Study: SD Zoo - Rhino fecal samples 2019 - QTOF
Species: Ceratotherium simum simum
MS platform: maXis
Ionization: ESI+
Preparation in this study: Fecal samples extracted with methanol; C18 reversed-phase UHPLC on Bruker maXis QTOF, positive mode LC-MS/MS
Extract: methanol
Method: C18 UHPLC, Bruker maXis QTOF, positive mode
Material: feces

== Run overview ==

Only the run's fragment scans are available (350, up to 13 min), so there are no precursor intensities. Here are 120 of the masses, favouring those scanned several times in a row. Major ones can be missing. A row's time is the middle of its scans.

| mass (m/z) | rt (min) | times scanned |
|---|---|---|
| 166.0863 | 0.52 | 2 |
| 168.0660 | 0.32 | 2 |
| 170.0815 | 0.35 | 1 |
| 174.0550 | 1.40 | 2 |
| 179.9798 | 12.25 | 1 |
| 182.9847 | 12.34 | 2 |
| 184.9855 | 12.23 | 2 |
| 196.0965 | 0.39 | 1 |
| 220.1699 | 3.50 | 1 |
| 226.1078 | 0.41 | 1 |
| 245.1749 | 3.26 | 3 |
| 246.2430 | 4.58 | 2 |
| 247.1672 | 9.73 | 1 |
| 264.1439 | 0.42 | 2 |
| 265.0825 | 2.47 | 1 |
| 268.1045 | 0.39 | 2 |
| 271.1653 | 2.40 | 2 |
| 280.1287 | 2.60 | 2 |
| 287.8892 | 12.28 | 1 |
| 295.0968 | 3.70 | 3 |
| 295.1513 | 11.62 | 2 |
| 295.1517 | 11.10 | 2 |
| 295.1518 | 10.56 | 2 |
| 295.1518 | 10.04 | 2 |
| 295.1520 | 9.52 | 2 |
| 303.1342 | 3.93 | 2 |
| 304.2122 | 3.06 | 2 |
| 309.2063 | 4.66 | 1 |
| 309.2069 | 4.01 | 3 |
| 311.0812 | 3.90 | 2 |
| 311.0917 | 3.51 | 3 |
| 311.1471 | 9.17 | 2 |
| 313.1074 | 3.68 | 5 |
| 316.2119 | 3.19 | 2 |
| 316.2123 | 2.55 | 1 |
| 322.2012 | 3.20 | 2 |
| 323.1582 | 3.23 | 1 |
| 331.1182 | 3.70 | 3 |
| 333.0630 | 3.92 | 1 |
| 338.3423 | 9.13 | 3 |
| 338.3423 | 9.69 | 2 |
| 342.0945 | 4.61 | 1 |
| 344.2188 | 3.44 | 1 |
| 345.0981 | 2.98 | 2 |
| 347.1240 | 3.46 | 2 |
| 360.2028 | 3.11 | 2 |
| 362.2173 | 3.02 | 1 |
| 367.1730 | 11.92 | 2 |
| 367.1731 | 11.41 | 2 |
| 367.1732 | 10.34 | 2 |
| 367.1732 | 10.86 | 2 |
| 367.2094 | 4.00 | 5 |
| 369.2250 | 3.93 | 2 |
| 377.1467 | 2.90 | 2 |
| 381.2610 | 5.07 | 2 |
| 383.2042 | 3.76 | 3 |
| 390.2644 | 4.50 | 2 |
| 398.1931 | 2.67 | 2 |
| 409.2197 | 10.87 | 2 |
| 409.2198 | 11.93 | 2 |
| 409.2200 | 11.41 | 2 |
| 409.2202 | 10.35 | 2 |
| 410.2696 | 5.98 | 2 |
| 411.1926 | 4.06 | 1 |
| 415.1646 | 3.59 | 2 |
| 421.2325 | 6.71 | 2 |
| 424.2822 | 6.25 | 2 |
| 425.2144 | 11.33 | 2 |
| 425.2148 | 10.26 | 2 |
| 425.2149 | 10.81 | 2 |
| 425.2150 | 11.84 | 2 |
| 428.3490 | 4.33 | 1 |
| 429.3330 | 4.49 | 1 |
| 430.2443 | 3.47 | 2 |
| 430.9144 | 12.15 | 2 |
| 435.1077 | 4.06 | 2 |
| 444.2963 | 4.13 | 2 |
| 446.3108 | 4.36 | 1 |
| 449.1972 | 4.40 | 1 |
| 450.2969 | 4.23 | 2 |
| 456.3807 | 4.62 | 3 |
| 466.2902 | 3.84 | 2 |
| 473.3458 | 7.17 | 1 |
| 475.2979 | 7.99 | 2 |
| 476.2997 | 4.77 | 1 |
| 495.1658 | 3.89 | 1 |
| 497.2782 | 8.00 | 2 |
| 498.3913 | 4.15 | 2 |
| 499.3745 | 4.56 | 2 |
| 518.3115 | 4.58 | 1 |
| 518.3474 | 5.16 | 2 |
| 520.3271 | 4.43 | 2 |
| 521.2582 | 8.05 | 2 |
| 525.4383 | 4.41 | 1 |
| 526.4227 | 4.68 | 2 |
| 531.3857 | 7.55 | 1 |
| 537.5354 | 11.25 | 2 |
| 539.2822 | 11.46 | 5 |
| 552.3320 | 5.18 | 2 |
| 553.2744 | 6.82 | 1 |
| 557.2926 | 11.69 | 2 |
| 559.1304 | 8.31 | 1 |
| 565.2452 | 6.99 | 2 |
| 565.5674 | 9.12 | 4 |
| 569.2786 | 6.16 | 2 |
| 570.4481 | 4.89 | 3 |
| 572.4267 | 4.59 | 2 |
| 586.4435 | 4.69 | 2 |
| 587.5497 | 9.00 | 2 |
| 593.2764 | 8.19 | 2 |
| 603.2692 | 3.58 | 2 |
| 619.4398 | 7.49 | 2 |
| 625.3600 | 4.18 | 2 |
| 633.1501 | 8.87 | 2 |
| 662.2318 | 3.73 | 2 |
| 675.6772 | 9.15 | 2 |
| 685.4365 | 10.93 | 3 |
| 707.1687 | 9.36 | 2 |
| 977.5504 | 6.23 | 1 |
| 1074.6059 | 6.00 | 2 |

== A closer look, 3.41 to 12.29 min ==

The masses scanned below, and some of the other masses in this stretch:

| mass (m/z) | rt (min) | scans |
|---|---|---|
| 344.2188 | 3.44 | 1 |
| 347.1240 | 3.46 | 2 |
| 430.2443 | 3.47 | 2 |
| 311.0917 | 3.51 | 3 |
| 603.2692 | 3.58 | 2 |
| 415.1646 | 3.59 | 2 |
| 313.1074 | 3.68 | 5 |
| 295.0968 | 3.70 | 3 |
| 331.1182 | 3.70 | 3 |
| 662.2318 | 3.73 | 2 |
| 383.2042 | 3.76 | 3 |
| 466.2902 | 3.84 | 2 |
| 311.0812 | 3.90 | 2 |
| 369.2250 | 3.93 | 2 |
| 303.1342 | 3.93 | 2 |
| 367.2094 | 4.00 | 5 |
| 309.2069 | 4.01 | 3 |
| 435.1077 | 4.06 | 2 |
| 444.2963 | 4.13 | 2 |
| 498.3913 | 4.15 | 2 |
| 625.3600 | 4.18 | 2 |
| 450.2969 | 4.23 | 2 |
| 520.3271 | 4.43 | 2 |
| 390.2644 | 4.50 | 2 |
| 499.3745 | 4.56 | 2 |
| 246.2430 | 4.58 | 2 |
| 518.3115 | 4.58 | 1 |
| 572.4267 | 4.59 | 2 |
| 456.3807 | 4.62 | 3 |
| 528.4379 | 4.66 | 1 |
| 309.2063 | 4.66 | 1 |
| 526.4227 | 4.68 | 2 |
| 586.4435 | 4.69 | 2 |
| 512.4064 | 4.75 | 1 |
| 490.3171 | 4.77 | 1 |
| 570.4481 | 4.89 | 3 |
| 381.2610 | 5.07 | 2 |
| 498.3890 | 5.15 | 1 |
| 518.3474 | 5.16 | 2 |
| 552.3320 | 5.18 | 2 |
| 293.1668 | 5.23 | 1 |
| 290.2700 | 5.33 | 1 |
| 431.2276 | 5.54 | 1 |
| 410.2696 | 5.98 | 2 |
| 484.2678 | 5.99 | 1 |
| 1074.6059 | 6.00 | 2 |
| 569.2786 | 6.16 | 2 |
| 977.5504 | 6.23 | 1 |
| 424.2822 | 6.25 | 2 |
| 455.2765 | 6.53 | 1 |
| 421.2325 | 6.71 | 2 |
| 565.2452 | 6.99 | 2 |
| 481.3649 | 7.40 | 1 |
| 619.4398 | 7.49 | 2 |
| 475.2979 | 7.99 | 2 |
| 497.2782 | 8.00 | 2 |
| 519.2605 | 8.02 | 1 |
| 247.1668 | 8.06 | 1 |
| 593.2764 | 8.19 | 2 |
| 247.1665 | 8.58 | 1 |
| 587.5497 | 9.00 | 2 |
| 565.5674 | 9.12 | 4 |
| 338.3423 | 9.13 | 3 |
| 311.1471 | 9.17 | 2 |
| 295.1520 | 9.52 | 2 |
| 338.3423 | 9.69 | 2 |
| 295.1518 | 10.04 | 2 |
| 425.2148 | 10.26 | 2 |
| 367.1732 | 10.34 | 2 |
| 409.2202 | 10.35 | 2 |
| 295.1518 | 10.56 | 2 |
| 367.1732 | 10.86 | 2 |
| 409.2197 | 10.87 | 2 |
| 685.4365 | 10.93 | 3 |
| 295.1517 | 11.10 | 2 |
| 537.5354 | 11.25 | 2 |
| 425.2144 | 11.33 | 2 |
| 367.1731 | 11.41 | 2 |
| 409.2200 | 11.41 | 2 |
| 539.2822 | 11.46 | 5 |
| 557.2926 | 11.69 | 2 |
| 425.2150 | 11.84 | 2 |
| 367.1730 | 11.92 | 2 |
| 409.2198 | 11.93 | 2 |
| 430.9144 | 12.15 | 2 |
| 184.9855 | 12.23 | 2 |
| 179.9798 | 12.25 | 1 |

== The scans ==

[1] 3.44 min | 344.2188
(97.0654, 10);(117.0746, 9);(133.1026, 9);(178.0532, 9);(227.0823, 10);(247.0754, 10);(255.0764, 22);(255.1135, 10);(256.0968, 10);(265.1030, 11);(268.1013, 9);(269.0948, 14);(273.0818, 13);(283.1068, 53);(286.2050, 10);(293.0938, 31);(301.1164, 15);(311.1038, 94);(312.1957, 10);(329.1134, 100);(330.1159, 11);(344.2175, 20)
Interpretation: Fragments with one fitting formula: 97.0654 C6H9O+. No confident formula. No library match.

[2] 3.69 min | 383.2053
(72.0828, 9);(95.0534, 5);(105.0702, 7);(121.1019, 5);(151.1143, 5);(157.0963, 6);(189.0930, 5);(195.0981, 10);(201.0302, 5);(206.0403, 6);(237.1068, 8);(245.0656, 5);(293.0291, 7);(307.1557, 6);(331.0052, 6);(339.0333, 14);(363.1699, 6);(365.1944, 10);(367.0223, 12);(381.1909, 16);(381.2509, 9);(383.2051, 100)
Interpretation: Best ion formula, uncertain: C24H31O2S+. This scan alone may not settle the call.

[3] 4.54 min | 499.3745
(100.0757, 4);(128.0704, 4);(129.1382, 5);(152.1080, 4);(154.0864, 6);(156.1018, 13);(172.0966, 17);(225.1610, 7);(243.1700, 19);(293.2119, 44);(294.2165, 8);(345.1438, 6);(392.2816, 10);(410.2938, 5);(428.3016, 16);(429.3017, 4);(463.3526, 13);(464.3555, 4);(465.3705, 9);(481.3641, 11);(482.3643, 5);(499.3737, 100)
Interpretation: Best ion formula, uncertain: C27H51N2O6+.
Fragment ions: 100.0757 C5H10NO+; 128.0704 C6H10NO2+; 129.1382 C7H17N2+; 152.1080 C9H14NO+; 154.0864 C8H12NO2+; 156.1018 C8H14NO2+; 172.0966 C8H14NO3+; 225.1610 C12H21N2O2+; 243.1700 C12H23N2O3+; 293.2119 C18H29O3+; 428.3016 C23H42NO6+ loss of C4H9N; 463.3526 C27H47N2O4+ loss of 2 H2O; 481.3641 C27H49N2O5+ loss of H2O; 499.3737 C27H51N2O6+ precursor

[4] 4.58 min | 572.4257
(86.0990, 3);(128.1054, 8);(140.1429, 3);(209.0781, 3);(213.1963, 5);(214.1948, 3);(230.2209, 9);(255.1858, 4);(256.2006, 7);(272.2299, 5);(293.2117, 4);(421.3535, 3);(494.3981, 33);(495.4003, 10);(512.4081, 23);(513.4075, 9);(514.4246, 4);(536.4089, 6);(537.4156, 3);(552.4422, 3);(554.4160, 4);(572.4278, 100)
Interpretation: Precursor loses H2O to 554.4160. Fragments with one fitting formula: 140.1429 C9H18N+. No confident formula. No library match.

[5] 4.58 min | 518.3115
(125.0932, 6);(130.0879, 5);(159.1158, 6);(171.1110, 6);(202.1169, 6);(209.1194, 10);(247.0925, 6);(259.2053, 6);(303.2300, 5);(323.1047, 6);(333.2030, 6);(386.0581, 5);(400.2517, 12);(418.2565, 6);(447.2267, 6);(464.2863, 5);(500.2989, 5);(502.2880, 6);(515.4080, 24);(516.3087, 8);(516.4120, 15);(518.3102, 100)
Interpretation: Precursor loses H2O to 500.2989. No confident formula. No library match.

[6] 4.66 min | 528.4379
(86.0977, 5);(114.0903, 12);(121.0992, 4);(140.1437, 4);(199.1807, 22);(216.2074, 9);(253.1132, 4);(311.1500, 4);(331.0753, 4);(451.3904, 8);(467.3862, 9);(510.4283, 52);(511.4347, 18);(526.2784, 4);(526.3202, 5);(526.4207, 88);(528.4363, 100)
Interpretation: Precursor loses H2O to 510.4283. Fragments with one fitting formula: 86.0977 C5H12N+. Ranked ion formulas (unconfirmed): C29H58N3O5+, score 0.46. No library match.

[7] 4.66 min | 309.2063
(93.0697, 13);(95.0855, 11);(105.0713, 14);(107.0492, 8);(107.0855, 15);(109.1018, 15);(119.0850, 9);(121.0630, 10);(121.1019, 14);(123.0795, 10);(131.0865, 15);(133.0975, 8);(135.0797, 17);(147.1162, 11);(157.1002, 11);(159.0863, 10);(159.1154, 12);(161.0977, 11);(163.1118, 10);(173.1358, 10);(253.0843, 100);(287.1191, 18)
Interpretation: Ion formula C18H29O4+; adduct and structure open.

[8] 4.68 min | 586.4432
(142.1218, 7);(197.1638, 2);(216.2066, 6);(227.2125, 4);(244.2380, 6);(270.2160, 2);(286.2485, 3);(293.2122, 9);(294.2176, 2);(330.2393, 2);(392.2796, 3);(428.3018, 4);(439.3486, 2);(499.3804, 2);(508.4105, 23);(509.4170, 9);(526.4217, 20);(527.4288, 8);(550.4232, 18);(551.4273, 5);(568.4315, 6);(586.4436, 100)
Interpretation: Best ion formula, uncertain: C31H60N3O7+.
Fragment ions: 142.1218 C8H16NO+; 197.1638 C11H21N2O+; 216.2066 C11H26N3O+; 227.2125 C13H27N2O+; 244.2380 C13H30N3O+; 270.2160 C14H28N3O2+; 286.2485 C15H32N3O2+; 293.2122 C18H29O3+; 330.2393 C16H32N3O4+; 428.3018 C23H42NO6+ loss of C8H18N2O; 508.4105 C29H54N3O4+ loss of C2H6O3; 526.4217 C29H56N3O5+ loss of C2H4O2; 550.4232 C31H56N3O5+ loss of 2 H2O; 568.4315 C31H58N3O6+ loss of H2O; 586.4436 C31H60N3O7+ precursor

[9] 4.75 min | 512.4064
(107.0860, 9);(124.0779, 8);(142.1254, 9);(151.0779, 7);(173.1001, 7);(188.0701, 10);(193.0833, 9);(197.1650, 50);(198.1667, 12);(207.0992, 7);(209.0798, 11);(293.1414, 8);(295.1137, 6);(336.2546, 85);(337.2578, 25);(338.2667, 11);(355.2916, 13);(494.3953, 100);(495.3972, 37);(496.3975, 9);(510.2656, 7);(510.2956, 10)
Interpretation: Precursor loses H2O to 494.3953. Fragments with one fitting formula: 107.0860 C8H11+. No confident formula. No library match.

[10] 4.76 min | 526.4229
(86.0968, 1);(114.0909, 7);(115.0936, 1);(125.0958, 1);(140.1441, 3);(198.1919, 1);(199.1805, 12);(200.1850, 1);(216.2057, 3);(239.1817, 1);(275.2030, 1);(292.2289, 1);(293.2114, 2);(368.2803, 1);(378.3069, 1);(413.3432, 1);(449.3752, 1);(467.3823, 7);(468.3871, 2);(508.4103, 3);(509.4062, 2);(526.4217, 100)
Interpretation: Best ion formula, uncertain: C29H56N3O5+. This scan alone may not settle the call.
Fragment ions: 86.0968 C5H12N+; 114.0909 C6H12NO+; 125.0958 C8H13O+; 140.1441 C9H18N+; 199.1805 C11H23N2O+; 216.2057 C11H26N3O+; 292.2289 C18H30NO2+; 293.2114 C18H29O3+; 368.2803 C21H38NO4+ loss of C8H18N2O; 413.3432 C28H45O2+; 449.3752 C27H49N2O3+ loss of C2H7NO2; 467.3823 C27H51N2O4+ loss of C2H5NO; 508.4103 C29H54N3O4+ loss of H2O; 526.4217 C29H56N3O5+ precursor

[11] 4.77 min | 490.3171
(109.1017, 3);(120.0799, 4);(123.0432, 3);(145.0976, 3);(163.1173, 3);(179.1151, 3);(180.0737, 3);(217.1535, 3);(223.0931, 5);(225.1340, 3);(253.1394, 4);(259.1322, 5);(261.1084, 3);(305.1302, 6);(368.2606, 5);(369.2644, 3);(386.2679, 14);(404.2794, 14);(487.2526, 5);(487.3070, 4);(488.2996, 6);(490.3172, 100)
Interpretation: Best ion formula, uncertain: C28H44NO6+. This scan alone may not settle the call.
Fragment ions: 109.1017 C8H13+; 120.0799 C8H10N+; 123.0432 C7H7O2+; 225.1340 C9H21O6+; 259.1322 C16H19O3+; 368.2606 C24H34NO2+ loss of C4H10O4; 369.2644 C21H37O5+ loss of C7H7NO; 386.2679 C24H36NO3+ loss of C4H8O3; 404.2794 C24H38NO4+ loss of C4H6O2; 490.3172 C28H44NO6+ precursor

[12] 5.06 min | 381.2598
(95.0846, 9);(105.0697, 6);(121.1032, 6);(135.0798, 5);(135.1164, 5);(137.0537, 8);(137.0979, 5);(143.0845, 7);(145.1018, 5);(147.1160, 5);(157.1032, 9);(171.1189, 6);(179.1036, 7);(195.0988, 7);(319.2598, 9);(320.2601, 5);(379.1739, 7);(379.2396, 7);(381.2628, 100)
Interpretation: [M+H]+ of C23H34F2O2; best candidate, uncertain: C=C1C(O)CC(=CC=C2CCCC3(C)C2CCC3C(C)CC(F)F)CC1O. This scan alone may not settle the call.
Fragment ions: 95.0846 C7H11+; 121.1032 C6H14FO+; 135.0798 C9H11O+; 135.1164 C10H15+; 137.0979 C6H14FO2+; 143.0845 C11H11+; 147.1160 C11H15+; 157.1032 C9H14FO+; 171.1189 C10H16FO+; 195.0988 C12H13F2+ loss of C11H22O2; 381.2628 C23H35F2O2+ precursor
Possible structures for C23H34F2O2 [M+H]+ (probability): C=C1C(O)CC(=CC=C2CCCC3(C)C2CCC3C(C)CC(F)F)CC1O, p=0.60; not listed, p=0.40

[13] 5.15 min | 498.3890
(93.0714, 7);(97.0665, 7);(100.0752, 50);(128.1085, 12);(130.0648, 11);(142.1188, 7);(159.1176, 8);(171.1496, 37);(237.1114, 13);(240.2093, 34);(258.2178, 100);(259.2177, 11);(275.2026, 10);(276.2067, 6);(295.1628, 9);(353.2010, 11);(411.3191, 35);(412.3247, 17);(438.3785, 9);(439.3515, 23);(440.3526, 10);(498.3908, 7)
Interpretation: Best ion formula, uncertain: C27H52N3O5+.
Fragment ions: 100.0752 C5H10NO+; 130.0648 C9H8N+; 159.1176 C12H15+; 171.1496 C9H19N2O+; 237.1114 C13H17O4+; 258.2178 C13H28N3O2+; 259.2177 C17H27N2+; 411.3191 C23H43N2O4+ loss of C4H9NO; 439.3515 C25H47N2O4+ loss of C2H5NO; 498.3908 C27H52N3O5+ precursor

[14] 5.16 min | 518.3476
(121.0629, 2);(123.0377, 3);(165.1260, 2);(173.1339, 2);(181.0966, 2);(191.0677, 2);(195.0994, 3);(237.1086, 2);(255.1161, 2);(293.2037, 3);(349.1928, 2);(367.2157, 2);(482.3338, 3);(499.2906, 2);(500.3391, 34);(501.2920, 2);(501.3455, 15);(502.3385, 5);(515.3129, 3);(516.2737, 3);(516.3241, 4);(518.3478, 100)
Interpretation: Best ion formula, uncertain: C30H48NO6+. This scan alone may not settle the call.
Fragment ions: 173.1339 C13H17+; 255.1161 C20H15+; 500.3391 C30H46NO5+ loss of H2O; 518.3478 C30H48NO6+ precursor

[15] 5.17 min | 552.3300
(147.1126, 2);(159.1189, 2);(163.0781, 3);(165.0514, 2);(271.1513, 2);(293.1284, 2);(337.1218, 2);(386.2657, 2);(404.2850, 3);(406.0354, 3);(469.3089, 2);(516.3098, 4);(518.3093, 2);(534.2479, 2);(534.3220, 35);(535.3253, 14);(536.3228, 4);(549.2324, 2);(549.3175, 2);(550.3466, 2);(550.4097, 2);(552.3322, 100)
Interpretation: Best ion formula, uncertain: C31H47NNaO6+. This scan alone may not settle the call.
Fragment ions: 165.0514 C7H10NaO3+; 271.1513 C12H24NaO5+; 386.2657 C22H37NNaO3+ loss of C9H10O3; 534.3220 C31H45NNaO5+ loss of H2O; 552.3322 C31H47NNaO6+ precursor

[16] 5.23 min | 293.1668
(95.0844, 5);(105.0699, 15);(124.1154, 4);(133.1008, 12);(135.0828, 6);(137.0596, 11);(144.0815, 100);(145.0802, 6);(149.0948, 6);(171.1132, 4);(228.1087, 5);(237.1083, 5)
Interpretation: Fragments with one fitting formula: 144.0815 C10H10N+, 133.1008 C10H13+, 105.0699 C8H9+. No confident formula. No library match.

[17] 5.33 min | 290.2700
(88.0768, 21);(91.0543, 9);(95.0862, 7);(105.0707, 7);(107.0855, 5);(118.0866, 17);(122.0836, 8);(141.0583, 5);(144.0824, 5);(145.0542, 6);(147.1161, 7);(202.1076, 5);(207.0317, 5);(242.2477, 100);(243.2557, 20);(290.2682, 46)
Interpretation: C16H36NO3+; most likely C16H35NO3 as [M+H]+. No structure assigned. Likely class: Organonitrogen compounds.
Fragment ions: 88.0768 C4H10NO+; 91.0543 C7H7+; 95.0862 C7H11+; 105.0707 C8H9+; 107.0855 C8H11+; 118.0866 C5H12NO2+ loss of C11H24O; 147.1161 C11H15+; 242.2477 C15H32NO+ loss of CH4O2; 290.2682 C16H36NO3+ precursor
Possible structures for C16H35NO3 [M+H]+ (probability): N,N-bis(2-hydroxyethyl)dodecan-1-amine oxide, CCCCCCCCCCCC[N+]([O-])(CCO)CCO, p=0.46; not listed, p=0.54

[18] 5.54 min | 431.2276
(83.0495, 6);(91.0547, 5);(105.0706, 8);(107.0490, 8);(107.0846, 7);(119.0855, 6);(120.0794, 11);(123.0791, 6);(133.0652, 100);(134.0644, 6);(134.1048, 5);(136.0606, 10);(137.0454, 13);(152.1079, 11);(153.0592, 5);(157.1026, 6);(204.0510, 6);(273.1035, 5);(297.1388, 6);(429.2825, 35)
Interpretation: Fragments with one fitting formula: 152.1079 C9H14NO+, 119.0855 C9H11+, 105.0706 C8H9+, 91.0547 C7H7+. No confident formula. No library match.

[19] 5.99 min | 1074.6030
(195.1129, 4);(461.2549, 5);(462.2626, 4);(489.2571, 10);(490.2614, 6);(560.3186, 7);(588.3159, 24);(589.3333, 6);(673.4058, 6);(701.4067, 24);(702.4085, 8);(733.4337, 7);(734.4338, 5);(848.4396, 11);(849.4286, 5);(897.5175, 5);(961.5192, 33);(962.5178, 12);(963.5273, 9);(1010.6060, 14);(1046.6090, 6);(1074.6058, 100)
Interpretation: [M+H]+ of C56H83N9O10S; a weak lead is CCC(C)C1N=C(O)C(CC(C)C)N=C(O)C(CC[S+](C)[O-])N=C(O)C(C(C)CC)N=C(O)C(C(C)C)N=C(O)C(Cc2ccccc2)N=C(O)C(Cc2ccccc2)N=C(O)C2CCCN2C(=O)C2CCCN2C1=O or something close to it. Likely class: Carboxylic acids and derivatives. This scan alone may not settle the call.
Fragment ions: 1046.6090 C55H84N9O9S+ loss of CO; 1074.6058 C56H84N9O10S+ precursor
Possible structures for C56H83N9O10S [M+H]+ (probability): CCC(C)C1N=C(O)C(CC(C)C)N=C(O)C(CC[S+](C)[O-])N=C(O)C(C(C)CC)N=C(O)C(C(C)C)N=C(O)C(Cc2ccccc2)N=C(O)C(Cc2ccccc2)N=C(O)C2CCCN2C(=O)C2CCCN2C1=O, p=0.35; Cyclolinopeptide C, CCC(C)C1NC(=O)C(CC[S+](C)[O-])NC(=O)C(C(C)CC)NC(=O)C(C(C)C)NC(=O)C(Cc2ccccc2)NC(=O)C(Cc2ccccc2)NC(=O)C2CCCN2C(=O)C2CCCN2C(=O)C(C(C)CC)NC1=O, p=0.11; not listed, p=0.54

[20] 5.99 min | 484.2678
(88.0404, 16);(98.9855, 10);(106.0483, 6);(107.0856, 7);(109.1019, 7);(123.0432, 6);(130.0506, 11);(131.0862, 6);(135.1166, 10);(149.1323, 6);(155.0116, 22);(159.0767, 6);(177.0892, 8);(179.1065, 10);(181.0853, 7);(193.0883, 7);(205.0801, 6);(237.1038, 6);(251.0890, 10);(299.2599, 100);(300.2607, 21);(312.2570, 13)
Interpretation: Tentatively the lipid LPS 15:0 (C21H42NO9P, [M+H]+).
Fragment ions: 88.0404 C3H6NO2+; 98.9855 H4O4P+; 107.0856 C8H11+; 109.1019 C8H13+; 123.0432 C7H7O2+; 130.0506 C5H8NO3+; 131.0862 C10H11+; 135.1166 C10H15+; 149.1323 C11H17+; 179.1065 C11H15O2+; 181.0853 C10H13O3+; 299.2599 C18H35O3+ loss of C3H8NO6P

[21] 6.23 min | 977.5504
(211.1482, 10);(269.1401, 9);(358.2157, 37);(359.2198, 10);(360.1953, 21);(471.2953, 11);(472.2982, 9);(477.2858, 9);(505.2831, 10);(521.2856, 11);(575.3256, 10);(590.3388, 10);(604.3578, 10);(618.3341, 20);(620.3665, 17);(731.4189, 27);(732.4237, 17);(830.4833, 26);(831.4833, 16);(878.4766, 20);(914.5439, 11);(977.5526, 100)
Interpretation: [M+H]+ of C51H76N8O9S; a weak lead is Cyclolinopeptide E, CCC(C)C1NC(=O)C(Cc2ccccc2)NC(=O)C(C(C)CC)NC(=O)C2CCCN2C(=O)C(Cc2ccccc2)NC(=O)C(C(C)C)NC(=O)C(C(C)CC)NC(=O)C(CC[S+](C)[O-])NC1=O or something close to it. Likely class: Carboxylic acids and derivatives.
Fragment ions: 211.1482 C16H19+; 878.4766 C47H68N5O9S+ loss of C4H9N3; 977.5526 C51H77N8O9S+ precursor

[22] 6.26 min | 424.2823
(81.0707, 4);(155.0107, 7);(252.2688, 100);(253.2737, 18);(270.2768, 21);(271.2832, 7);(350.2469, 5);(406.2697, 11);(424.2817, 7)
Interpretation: C20H43NO6P+; most likely C20H42NO6P as [M+H]+. No structure assigned. Likely class: Glycerophospholipids.
Fragment ions: 81.0707 C6H9+; 155.0107 C3H8O5P+; 252.2688 C17H34N+ loss of C3H9O6P; 350.2469 C17H37NO4P+ loss of C3H6O2; 406.2697 C20H41NO5P+ loss of H2O; 424.2817 C20H43NO6P+ precursor

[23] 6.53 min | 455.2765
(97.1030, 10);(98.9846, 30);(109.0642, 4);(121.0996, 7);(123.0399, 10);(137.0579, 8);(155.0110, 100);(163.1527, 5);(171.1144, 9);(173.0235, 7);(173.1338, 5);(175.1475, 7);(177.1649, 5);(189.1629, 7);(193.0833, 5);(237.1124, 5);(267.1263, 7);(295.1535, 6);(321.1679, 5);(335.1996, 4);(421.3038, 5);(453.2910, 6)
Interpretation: Best ion formula, uncertain: C21H44O8P+. This scan alone may not settle the call.
Fragment ions: 98.9846 H4O4P+; 109.0642 C7H9O+; 155.0110 C3H8O5P+; 173.1338 C13H17+; 175.1475 C13H19+; 177.1649 C13H21+; 189.1629 C14H21+; 237.1124 C13H17O4+; 335.1996 C16H32O5P+ loss of C5H12O3

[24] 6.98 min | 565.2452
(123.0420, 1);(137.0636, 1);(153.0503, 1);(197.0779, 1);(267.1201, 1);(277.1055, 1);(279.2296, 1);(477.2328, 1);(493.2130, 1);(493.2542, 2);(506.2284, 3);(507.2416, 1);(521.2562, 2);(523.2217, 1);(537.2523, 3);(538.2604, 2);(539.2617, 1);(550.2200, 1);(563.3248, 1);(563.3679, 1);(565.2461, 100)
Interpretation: Best ion formula, uncertain: C33H33N4O5+. Likely class: Tetrapyrroles and derivatives. This scan alone may not settle the call.
Fragment ions: 153.0503 C3H9N2O5+; 493.2130 C31H29N2O4+ loss of C2H4N2O; 507.2416 C31H31N4O3+ loss of C2H2O2; 521.2562 C32H33N4O3+ loss of CO2; 523.2217 C32H31N2O5+ loss of CH2N2; 537.2523 C32H33N4O4+ loss of CO; 565.2461 C33H33N4O5+ precursor

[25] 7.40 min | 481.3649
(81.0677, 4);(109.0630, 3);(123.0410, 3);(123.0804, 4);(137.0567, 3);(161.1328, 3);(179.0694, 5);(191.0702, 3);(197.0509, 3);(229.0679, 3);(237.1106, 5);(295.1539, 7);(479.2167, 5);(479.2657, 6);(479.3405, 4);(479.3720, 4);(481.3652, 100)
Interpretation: Best ion formula, uncertain: C30H50NaO3+. Another ion of the same compound would help confirm this.

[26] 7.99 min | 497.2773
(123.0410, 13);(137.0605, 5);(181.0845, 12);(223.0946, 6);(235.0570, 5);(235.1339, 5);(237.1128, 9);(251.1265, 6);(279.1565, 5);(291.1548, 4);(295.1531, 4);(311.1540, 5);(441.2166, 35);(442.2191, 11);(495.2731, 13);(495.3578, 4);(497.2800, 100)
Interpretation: [M+H]+ of C24H40N4O5S; best candidate, uncertain: Cc1c(C)c(S(=O)(=O)NC(N)=NCCCC(N)C(=O)OC(C)(C)C)c(C)c2c1OC(C)(C)CC2. This scan alone may not settle the call.
Fragment ions: 123.0410 C2H7N2O4+; 137.0605 C8H9O2+; 235.0570 C16H11S+; 235.1339 C14H19O3+; 291.1548 C16H23N2OS+; 295.1531 C16H23O5+; 311.1540 C14H23N4O2S+ loss of C10H18O3; 441.2166 C20H33N4O5S+ loss of C4H8
Possible structures for C24H40N4O5S [M+H]+ (probability): Cc1c(C)c(S(=O)(=O)NC(N)=NCCCC(N)C(=O)OC(C)(C)C)c(C)c2c1OC(C)(C)CC2, p=0.52; not listed, p=0.48

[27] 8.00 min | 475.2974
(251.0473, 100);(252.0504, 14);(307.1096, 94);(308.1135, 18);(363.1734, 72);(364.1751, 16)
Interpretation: C28H44O4P+; most likely C28H43O4P as [M+H]+. No structure assigned. Likely class: Organic phosphoric acids and derivatives.
Fragment ions: 307.1096 C16H20O4P+ loss of C12H24; 363.1734 C20H28O4P+ loss of C8H16

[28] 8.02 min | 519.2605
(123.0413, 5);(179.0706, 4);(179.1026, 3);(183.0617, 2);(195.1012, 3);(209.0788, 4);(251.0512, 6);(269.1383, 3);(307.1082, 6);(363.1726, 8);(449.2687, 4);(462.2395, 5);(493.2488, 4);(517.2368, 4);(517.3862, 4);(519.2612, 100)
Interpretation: Comes out with scan 26, and together they fit one molecule, C24H40N4O5S, as [M+H]+ there and [M+Na]+ here. That would make the ion C24H40N4NaO5S+.
Fragment ions: 179.0706 C10H11O3+; 179.1026 C6H15N2O4+; 195.1012 C11H15O3+; 519.2612 C24H40N4NaO5S+ precursor

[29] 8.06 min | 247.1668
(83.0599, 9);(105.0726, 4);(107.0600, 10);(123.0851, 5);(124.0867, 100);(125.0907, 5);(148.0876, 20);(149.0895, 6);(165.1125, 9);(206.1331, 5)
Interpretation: Best ion formula, uncertain: C12H19N6+.
Fragment ions: 83.0599 C4H7N2+ loss of C8H12N4; 107.0600 C6H7N2+ loss of C6H12N4; 124.0867 C6H10N3+ loss of C6H9N3; 148.0876 C8H10N3+ loss of C4H9N3; 165.1125 C8H13N4+ loss of C4H6N2

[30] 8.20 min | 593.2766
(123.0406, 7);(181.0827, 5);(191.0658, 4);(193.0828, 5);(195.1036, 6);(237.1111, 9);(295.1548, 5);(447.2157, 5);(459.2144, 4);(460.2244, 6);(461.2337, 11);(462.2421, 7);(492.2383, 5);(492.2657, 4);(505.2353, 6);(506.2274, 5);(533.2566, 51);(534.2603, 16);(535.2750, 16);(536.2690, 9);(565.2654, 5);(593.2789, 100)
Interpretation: Precursor loses C2H4O2 to 533.2566, C5H8O4 to 461.2337. No confident formula. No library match.

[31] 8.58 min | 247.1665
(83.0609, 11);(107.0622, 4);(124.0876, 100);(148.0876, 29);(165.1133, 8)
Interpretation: Best ion formula, uncertain: C12H19N6+.
Fragment ions: 83.0609 C4H7N2+ loss of C8H12N4; 124.0876 C6H10N3+ loss of C6H9N3; 148.0876 C8H10N3+ loss of C4H9N3; 165.1133 C8H13N4+ loss of C4H6N2

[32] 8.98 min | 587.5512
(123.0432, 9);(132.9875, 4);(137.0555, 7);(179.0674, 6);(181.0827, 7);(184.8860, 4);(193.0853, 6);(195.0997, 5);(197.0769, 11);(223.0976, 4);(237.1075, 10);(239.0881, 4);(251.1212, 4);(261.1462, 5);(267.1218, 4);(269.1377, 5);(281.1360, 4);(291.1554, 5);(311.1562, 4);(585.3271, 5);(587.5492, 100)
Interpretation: Best ion formula, uncertain: C36H72N2NaO2+. Another ion of the same compound would help confirm this.

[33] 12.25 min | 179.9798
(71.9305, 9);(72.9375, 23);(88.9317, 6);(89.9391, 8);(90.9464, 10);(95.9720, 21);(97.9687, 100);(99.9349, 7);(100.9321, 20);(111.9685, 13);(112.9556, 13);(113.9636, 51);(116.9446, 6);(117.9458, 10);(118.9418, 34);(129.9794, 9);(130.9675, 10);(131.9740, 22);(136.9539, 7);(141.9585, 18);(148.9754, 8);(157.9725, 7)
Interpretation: Reads as inorganic or metal-containing ion.

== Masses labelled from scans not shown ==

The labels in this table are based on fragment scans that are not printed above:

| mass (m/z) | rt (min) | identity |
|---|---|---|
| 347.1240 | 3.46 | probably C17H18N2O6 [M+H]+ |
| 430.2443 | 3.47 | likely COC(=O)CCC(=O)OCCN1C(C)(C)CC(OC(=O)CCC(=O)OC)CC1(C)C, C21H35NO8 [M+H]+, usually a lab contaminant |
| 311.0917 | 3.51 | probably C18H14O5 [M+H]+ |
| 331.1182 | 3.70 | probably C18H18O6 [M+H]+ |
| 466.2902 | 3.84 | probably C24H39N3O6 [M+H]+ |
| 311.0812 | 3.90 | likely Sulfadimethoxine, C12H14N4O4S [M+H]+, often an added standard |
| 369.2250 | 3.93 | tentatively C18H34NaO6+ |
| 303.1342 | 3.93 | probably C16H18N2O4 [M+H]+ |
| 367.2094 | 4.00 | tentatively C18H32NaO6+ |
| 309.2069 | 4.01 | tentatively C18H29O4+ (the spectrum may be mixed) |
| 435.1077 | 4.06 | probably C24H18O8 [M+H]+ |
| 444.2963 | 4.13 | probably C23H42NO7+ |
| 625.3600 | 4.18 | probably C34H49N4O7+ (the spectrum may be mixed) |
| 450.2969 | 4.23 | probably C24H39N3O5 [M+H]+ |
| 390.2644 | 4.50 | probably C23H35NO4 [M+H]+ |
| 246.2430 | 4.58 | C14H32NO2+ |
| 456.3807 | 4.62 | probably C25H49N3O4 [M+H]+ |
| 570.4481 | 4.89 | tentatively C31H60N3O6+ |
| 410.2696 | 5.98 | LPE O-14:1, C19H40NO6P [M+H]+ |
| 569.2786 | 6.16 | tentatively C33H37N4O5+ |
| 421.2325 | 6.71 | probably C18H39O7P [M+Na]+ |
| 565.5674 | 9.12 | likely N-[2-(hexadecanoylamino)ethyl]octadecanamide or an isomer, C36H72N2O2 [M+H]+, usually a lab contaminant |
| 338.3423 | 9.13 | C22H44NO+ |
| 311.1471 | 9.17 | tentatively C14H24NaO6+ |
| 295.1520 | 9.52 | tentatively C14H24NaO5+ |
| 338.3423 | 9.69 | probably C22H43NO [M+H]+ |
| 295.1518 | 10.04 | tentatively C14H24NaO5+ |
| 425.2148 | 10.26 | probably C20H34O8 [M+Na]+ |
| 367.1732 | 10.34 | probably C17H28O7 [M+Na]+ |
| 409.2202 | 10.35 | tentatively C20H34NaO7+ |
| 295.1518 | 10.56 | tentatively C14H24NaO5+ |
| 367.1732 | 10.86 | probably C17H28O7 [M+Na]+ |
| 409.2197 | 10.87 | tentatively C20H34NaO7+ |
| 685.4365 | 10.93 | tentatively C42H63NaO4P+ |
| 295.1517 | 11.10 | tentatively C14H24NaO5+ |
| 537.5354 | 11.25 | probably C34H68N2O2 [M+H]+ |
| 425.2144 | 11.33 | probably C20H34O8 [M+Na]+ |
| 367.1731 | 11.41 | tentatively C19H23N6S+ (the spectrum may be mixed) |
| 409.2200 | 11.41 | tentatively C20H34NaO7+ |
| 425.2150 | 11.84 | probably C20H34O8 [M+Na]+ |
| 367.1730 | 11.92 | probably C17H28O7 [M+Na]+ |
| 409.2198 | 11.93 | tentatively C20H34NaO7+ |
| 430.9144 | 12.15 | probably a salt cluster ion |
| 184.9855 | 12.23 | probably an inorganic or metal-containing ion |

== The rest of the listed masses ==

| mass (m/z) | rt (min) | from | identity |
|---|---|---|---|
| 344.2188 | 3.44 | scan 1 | unassigned |
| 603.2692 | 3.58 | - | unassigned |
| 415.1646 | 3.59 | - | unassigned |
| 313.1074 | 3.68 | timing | probably [M+H-H2O]+ of the molecule that gives 331.1182 (C18H18O6) |
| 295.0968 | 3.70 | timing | probably [M+H-2H2O]+ of the molecule that gives 331.1182 (C18H18O6) |
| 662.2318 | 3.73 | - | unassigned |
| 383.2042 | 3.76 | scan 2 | tentatively C24H31O2S+ |
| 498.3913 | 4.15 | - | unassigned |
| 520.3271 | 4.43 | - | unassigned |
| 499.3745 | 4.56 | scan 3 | tentatively C27H51N2O6+ |
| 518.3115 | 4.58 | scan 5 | unassigned |
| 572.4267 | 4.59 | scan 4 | unassigned |
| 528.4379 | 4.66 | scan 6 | unassigned |
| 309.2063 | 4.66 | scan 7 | probably C18H29O4+ |
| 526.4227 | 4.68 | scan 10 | tentatively C29H56N3O5+ |
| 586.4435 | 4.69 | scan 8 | tentatively C31H60N3O7+ |
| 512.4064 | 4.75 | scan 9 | unassigned |
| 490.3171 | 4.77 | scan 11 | tentatively C28H44NO6+ |
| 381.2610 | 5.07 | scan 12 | tentatively C=C1C(O)CC(=CC=C2CCCC3(C)C2CCC3C(C)CC(F)F)CC1O, C23H34F2O2 [M+H]+ |
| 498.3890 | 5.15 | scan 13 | tentatively C27H52N3O5+ |
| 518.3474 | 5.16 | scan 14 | tentatively C30H48NO6+ |
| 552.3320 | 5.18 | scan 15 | tentatively C31H47NNaO6+ |
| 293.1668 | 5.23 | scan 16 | unassigned |
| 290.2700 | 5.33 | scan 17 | probably C16H35NO3 [M+H]+ |
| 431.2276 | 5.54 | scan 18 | unassigned |
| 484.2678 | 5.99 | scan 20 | tentatively LPS 15:0, C21H42NO9P [M+H]+ |
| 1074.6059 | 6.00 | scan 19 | tentatively CCC(C)C1N=C(O)C(CC(C)C)N=C(O)C(CC[S+](C)[O-])N=C(O)C(C(C)CC)N=C(O)C(C(C)C)N=C(O)C(Cc2ccccc2)N=C(O)C(Cc2ccccc2)N=C(O)C2CCCN2C(=O)C2CCCN2C1=O or an isomer, C56H83N9O10S [M+H]+ |
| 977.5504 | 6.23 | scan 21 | tentatively Cyclolinopeptide E or an isomer, C51H76N8O9S [M+H]+ |
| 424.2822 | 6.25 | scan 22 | probably C20H42NO6P [M+H]+ |
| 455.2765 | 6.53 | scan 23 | tentatively C21H44O8P+ |
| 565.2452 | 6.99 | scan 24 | tentatively C33H33N4O5+ |
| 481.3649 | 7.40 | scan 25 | tentatively C30H50NaO3+ |
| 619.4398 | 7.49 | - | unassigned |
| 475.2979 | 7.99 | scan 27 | probably C28H43O4P [M+H]+ |
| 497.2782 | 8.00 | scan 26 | tentatively Cc1c(C)c(S(=O)(=O)NC(N)=NCCCC(N)C(=O)OC(C)(C)C)c(C)c2c1OC(C)(C)CC2, C24H40N4O5S [M+H]+ |
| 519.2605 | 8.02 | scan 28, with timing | probably [M+Na]+ of the molecule that gives 497.2782 (C24H40N4O5S) |
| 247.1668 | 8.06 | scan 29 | tentatively C12H19N6+ |
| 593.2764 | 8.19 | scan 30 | unassigned |
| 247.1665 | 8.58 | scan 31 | tentatively C12H19N6+ |
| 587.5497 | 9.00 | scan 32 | tentatively C36H72N2NaO2+ |
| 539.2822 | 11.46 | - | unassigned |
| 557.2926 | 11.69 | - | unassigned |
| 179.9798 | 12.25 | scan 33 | probably an inorganic or metal-containing ion |

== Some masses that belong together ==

- At 3.70 min, 3 masses probably come from one molecule, C18H18O6: 331.1182 [M+H]+, 313.1074 [M+H-H2O]+ and 295.0968 [M+H-2H2O]+.
- At 8.00 min, 2 masses probably come from one molecule, tentatively Cc1c(C)c(S(=O)(=O)NC(N)=NCCCC(N)C(=O)OC(C)(C)C)c(C)c2c1OC(C)(C)CC2 (C24H40N4O5S): 497.2782 [M+H]+ and 519.2605 [M+Na]+.